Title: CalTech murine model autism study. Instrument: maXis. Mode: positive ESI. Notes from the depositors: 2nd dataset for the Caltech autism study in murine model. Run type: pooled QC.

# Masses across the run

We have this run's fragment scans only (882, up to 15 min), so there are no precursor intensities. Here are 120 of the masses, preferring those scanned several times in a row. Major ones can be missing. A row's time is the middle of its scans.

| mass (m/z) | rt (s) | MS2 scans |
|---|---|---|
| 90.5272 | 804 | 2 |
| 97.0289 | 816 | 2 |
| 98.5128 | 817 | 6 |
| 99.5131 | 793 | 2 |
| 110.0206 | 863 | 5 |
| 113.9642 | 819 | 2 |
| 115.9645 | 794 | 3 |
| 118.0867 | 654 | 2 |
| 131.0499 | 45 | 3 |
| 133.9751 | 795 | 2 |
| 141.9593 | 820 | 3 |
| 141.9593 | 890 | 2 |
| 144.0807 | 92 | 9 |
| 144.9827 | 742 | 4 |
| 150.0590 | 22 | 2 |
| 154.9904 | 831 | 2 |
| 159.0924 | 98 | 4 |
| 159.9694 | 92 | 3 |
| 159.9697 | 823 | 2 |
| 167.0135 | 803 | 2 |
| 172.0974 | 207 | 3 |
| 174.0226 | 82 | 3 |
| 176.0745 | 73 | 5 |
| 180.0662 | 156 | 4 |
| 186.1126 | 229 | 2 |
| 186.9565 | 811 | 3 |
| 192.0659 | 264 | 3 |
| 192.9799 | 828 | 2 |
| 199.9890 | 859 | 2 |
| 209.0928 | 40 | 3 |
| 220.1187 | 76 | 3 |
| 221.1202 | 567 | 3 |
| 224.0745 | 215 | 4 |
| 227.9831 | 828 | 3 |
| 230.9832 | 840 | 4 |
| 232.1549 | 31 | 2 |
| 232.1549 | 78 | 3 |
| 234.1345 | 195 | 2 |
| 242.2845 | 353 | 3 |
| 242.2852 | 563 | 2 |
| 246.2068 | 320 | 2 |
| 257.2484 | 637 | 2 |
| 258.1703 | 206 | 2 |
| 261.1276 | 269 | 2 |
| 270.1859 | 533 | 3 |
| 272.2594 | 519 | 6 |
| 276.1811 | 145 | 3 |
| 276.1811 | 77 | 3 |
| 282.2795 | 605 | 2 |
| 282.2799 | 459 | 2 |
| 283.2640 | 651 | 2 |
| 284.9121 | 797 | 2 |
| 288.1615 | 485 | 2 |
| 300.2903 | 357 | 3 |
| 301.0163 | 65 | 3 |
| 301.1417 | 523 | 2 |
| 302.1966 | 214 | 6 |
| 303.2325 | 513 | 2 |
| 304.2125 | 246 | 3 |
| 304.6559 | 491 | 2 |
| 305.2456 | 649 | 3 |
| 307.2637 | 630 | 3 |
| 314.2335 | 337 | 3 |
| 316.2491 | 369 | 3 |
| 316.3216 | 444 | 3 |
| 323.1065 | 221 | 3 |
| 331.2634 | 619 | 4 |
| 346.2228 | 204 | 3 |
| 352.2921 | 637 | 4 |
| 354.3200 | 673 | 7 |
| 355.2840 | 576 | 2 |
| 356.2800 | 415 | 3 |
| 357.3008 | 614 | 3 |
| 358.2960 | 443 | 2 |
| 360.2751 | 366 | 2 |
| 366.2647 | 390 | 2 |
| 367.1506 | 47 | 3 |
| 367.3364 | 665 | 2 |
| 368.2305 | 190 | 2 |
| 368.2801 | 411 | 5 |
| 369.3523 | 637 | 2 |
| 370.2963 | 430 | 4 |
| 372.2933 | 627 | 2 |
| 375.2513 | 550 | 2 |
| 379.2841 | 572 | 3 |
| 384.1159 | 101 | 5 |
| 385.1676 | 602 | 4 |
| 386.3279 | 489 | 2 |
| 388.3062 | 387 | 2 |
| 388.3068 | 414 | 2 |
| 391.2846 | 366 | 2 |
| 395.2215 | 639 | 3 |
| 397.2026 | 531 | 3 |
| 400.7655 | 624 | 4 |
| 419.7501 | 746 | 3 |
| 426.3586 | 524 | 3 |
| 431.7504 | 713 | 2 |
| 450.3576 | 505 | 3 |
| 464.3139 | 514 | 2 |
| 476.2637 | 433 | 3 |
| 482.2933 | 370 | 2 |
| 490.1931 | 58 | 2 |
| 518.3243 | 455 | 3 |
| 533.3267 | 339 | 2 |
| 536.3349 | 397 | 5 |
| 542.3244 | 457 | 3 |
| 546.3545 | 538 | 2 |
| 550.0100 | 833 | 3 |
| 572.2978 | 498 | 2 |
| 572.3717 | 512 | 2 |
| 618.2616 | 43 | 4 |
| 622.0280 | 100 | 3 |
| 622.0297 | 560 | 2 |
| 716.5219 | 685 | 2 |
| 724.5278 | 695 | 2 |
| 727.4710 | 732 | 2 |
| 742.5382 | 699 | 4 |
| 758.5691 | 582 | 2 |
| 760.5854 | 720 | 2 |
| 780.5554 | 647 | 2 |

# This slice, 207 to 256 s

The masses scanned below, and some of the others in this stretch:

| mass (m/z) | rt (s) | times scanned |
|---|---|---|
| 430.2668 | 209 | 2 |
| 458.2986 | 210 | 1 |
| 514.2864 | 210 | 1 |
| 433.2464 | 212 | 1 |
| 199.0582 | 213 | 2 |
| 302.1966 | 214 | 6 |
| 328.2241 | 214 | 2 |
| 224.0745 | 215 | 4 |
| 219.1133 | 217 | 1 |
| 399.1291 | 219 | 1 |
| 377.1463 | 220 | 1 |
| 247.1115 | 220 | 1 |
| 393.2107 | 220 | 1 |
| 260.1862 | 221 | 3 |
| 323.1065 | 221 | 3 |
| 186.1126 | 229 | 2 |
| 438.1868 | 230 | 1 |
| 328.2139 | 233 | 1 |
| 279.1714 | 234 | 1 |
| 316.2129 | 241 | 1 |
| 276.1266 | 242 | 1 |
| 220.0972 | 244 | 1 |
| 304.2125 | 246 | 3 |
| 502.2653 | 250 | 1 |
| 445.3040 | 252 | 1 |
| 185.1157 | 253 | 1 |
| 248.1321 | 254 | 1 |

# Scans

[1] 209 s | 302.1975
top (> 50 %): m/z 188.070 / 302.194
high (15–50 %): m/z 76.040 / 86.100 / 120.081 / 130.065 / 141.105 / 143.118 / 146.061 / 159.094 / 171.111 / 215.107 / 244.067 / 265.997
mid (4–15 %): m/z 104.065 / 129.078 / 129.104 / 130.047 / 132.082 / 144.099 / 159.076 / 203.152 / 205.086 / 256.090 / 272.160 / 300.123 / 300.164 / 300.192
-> Small ions: 129.104 C6H13N2O+, 76.040 C2H6NO2+. Formula: undetermined. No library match.

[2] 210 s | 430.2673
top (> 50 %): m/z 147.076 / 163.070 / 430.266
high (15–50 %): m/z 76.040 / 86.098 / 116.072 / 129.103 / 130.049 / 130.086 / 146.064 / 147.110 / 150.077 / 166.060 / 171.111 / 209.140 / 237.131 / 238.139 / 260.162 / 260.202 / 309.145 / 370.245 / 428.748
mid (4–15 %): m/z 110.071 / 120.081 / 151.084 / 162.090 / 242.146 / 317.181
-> Tentative composition C19H36N5O6+. This scan alone may not settle the call. Estimated probability 0.76.
Assigned peaks:
m/z 76.040 C2H6NO2+
m/z 86.098 C5H12N+
m/z 116.072 C5H10NO2+
m/z 120.081 C8H10N+
m/z 129.103 C6H13N2O+
m/z 130.086 C6H12NO2+
m/z 147.076 C5H11N2O3+
m/z 260.162 C11H22N3O4+ (loss of C8H14N2O2)
m/z 260.202 C17H26NO+ (loss of C2H10N4O5)
m/z 370.245 C17H32N5O4+ (loss of C2H4O2)
m/z 430.266 C19H36N5O6+ precursor

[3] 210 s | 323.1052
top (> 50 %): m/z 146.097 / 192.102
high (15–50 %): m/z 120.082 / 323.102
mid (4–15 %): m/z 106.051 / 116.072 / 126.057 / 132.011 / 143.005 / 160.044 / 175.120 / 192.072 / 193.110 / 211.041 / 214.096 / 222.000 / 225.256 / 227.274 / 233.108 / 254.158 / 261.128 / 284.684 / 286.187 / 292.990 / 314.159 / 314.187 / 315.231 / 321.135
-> Small ions: 146.097 C10H12N+, 120.082 C8H10N+, 116.072 C5H10NO2+, 106.051 C3H8NO3+. Formula: undetermined. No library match.

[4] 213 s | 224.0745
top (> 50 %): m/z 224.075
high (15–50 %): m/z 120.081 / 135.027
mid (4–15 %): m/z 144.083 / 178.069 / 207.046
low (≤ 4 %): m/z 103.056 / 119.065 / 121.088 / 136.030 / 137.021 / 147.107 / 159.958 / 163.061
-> Ion C11H14NO2S+, likely [M+H]+ of C11H13NO2S; structure open. This scan alone may not settle the call. Estimated probability 0.71.
Candidates for C11H13NO2S [M+H]+, with the chance of each:
0.28 2-(4-methylphenyl)-1,3-thiazolidine-4-carboxylic acid, Cc1ccc(C2NC(C(=O)O)CS2)cc1
0.03 2-benzyl-1,3-thiazolidine-4-carboxylic acid, O=C(O)C1CSC(Cc2ccccc2)N1
0.69 not listed
Assigned peaks:
m/z 120.081 C8H10N+ (loss of C3H4O2S)
m/z 135.027 C8H7S+ (loss of C3H7NO2)
m/z 178.069 C10H12NS+ (loss of CH2O2)
m/z 224.075 C11H14NO2S+ precursor

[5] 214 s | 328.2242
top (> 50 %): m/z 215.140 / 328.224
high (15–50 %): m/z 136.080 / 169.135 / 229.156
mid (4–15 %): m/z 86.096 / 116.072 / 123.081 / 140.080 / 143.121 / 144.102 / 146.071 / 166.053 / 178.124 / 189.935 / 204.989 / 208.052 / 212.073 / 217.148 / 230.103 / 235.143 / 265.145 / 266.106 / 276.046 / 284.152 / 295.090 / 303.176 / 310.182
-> Small ions: 169.135 C9H17N2O+, 123.081 C8H11O+, 116.072 C5H10NO2+, 86.096 C5H12N+. Ranked ion formulas (unconfirmed): C16H30N3O4+, score 0.10. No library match.

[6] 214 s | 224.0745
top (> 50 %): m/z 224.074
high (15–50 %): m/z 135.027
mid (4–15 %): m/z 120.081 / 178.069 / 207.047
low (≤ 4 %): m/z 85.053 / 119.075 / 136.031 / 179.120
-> Tentative composition C11H14NO2S+. This scan alone may not settle the call. Estimated probability 0.76.
Candidates for C11H13NO2S [M+H]+, with the chance of each:
0.21 2-(4-methylphenyl)-1,3-thiazolidine-4-carboxylic acid, Cc1ccc(C2NC(C(=O)O)CS2)cc1
0.11 2-(2-methylphenyl)-1,3-thiazolidine-4-carboxylic acid, Cc1ccccc1C1NC(C(=O)O)CS1
0.05 2-benzyl-1,3-thiazolidine-4-carboxylic acid, O=C(O)C1CSC(Cc2ccccc2)N1
0.63 not listed
Assigned peaks:
m/z 120.081 C8H10N+ (loss of C3H4O2S)
m/z 135.027 C8H7S+ (loss of C3H7NO2)
m/z 178.069 C10H12NS+ (loss of CH2O2)
m/z 224.074 C11H14NO2S+ precursor

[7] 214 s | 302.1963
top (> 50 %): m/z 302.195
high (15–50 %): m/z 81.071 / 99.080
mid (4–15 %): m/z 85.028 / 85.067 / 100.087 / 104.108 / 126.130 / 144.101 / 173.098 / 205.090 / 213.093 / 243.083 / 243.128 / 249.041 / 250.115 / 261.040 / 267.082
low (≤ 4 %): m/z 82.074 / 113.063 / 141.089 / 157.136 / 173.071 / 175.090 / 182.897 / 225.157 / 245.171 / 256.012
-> Small ions: 104.108 C5H14NO+, 100.087 C4H10N3+. Formula: undetermined. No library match.

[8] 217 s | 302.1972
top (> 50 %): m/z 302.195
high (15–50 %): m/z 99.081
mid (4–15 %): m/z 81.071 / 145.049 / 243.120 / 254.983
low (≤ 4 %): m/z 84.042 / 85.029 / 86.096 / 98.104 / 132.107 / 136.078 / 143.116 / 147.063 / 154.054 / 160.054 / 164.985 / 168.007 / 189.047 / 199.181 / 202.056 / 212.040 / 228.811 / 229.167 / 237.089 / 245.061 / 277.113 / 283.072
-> Small ions: 99.081 C6H11O+, 85.029 C4H5O2+, 81.071 C6H9+. Formula: undetermined. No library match.

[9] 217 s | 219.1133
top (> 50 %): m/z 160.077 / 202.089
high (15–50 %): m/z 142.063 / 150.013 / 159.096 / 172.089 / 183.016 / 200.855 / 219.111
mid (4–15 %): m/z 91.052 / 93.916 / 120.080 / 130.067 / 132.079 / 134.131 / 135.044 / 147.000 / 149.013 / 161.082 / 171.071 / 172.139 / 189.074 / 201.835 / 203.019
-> Composition C12H15N2O2+; not identified further.

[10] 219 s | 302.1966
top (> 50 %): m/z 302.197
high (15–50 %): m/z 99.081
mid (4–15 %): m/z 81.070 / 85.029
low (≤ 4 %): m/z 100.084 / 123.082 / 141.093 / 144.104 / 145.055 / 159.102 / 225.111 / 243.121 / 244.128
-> Level 3: CAR 8:1;O | C15H27NO5 | [M+H]+.
Assigned peaks:
m/z 81.070 C6H9+
m/z 85.029 C4H5O2+
m/z 99.081 C6H11O+
m/z 141.093 C8H13O2+ (loss of C7H15NO3)
m/z 159.102 C8H15O3+ (loss of C7H13NO2)
m/z 302.197 C15H28NO5+ precursor

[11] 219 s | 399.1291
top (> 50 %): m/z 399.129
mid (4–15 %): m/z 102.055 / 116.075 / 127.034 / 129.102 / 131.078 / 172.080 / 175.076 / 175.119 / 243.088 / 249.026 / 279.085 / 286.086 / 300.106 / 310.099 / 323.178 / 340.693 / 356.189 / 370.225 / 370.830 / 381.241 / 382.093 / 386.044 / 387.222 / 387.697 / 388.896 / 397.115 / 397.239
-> Composition C17H20N4NaO6+; not identified further. Another ion of the same compound would help confirm this.

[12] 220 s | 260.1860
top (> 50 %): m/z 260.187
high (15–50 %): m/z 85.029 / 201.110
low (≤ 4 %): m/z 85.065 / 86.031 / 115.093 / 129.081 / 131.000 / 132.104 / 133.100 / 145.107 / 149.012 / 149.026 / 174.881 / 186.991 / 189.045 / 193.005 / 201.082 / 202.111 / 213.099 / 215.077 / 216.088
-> Composition C13H26NO4+; not identified further. Estimated probability 0.99.
Assigned peaks:
m/z 85.029 C4H5O2+ (loss of C9H21NO2)
m/z 85.065 C5H9O+ (loss of C8H17NO3)
m/z 260.187 C13H26NO4+ precursor

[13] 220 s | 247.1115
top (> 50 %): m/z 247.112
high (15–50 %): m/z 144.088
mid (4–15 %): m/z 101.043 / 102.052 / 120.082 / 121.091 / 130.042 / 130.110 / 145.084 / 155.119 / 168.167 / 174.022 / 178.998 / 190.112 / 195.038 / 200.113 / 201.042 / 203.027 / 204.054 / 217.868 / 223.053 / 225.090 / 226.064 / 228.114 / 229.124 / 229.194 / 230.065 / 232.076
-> Small ions: 155.119 C8H15N2O+. Formula: undetermined. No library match.

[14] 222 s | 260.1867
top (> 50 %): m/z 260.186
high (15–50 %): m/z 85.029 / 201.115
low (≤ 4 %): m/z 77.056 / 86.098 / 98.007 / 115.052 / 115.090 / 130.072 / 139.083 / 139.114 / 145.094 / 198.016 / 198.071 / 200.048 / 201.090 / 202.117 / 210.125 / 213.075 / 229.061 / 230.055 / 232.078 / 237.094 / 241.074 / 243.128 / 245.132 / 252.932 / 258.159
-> Composition C13H26NO4+; not identified further. Estimated probability 0.98. Likely class: Fatty Acyls.
Assigned peaks:
m/z 85.029 C4H5O2+ (loss of C9H21NO2)
m/z 260.186 C13H26NO4+ precursor

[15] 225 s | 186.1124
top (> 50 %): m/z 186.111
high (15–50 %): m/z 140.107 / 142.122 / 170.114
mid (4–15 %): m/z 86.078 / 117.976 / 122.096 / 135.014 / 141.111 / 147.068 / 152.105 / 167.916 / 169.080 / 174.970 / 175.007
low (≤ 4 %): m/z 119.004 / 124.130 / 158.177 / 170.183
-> Neutral losses: CO2 to 142.122, CH2O2 to 140.107. Formula: undetermined. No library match.

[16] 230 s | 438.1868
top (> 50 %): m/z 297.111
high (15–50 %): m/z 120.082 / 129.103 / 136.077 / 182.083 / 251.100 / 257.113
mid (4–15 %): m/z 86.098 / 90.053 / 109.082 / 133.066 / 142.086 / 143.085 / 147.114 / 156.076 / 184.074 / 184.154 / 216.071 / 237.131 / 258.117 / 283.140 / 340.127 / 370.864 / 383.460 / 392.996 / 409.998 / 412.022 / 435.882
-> Small ions: 143.085 C11H11+, 129.103 C6H13N2O+. Formula: undetermined. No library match.

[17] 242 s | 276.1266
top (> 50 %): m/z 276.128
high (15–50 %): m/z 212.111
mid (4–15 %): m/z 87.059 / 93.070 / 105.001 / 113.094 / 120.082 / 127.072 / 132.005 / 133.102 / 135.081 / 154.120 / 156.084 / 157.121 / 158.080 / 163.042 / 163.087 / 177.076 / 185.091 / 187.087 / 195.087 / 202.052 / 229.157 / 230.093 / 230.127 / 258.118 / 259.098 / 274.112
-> Neutral losses: CH2O2 + H2O to 212.111. Small ions: 133.102 C10H13+, 120.082 C8H10N+, 93.070 C7H9+. Formula: undetermined. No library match.

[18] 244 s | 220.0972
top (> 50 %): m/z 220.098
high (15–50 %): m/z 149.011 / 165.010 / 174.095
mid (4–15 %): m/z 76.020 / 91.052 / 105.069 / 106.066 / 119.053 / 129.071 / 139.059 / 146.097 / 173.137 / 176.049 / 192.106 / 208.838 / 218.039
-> Tentative composition C12H14NO3+.

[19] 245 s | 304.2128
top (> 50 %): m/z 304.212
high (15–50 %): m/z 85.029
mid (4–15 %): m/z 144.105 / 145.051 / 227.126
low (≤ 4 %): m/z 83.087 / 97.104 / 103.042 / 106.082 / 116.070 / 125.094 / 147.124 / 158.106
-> Tentative composition C15H30NO5+. This scan alone may not settle the call. Estimated probability 0.78.
Assigned peaks:
m/z 85.029 C4H5O2+
m/z 145.051 C6H9O4+ (loss of C9H21NO)
m/z 304.212 C15H30NO5+ precursor

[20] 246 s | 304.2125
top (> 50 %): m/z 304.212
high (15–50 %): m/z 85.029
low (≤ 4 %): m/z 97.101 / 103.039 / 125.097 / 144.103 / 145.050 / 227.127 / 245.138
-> CAR 8:0;O, C15H29NO5, [M+H]+; acylcarnitine by its class-specific fragments.
Assigned peaks:
m/z 85.029 C4H5O2+
m/z 97.101 C7H13+
m/z 103.039 C4H7O3+
m/z 125.097 C8H13O+ (loss of C7H17NO4)
m/z 144.103 C7H14NO2+ (loss of C8H16O3)
m/z 145.050 C6H9O4+ (loss of C9H21NO)
m/z 245.138 C12H21O5+ (loss of C3H9N)
m/z 304.212 C15H30NO5+ precursor

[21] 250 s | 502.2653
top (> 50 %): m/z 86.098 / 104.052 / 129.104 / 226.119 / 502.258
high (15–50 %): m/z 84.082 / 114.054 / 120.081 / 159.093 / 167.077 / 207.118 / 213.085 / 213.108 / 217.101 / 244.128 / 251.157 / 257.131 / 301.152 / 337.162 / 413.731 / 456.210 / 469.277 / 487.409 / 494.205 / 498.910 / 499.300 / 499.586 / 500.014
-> Small ions: 159.093 C10H11N2+, 120.081 C8H10N+, 86.098 C5H12N+, 84.082 C5H10N+. Formula: undetermined. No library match.

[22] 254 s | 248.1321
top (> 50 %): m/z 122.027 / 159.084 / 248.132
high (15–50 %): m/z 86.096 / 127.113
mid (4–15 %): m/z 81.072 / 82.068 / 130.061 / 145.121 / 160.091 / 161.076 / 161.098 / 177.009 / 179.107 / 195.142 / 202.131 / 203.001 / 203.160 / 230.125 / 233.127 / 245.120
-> Ion C11H22NO3S+, likely [M+H]+ of C11H21NO3S; structure open. Estimated probability 0.79.
Assigned peaks:
m/z 122.027 C3H8NO2S+ (loss of C8H14O)
m/z 127.113 C8H15O+ (loss of C3H7NO2S)
m/z 159.084 C8H15OS+ (loss of C3H7NO2)
m/z 179.107 C11H15O2+
m/z 248.132 C11H22NO3S+ precursor

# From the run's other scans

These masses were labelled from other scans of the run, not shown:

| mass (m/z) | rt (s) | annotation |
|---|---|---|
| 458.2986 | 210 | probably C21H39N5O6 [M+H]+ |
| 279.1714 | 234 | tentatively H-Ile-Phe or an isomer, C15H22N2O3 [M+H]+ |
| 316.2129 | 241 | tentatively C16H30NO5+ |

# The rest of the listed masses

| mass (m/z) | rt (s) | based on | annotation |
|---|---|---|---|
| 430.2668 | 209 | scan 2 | tentatively C19H36N5O6+ |
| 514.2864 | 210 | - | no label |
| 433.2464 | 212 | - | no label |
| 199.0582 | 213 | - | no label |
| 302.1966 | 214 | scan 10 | CAR 8:1;O, C15H27NO5 [M+H]+ |
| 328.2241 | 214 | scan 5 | no label |
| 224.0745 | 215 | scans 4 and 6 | probably C11H13NO2S [M+H]+ |
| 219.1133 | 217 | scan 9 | probably C12H15N2O2+ |
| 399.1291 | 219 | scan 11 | probably C17H20N4NaO6+ |
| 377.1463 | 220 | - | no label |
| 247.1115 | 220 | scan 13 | no label |
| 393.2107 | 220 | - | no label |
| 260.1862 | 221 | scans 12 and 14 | C13H26NO4+ |
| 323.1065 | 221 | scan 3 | no label |
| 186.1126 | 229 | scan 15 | no label |
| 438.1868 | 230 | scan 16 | no label |
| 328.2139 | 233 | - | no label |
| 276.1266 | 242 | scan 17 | no label |
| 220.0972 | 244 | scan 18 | tentatively C12H14NO3+ |
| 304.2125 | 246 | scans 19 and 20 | CAR 8:0;O, C15H29NO5 [M+H]+ |
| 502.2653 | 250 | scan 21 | no label |
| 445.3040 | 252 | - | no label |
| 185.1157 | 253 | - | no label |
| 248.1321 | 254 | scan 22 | probably C11H21NO3S [M+H]+ |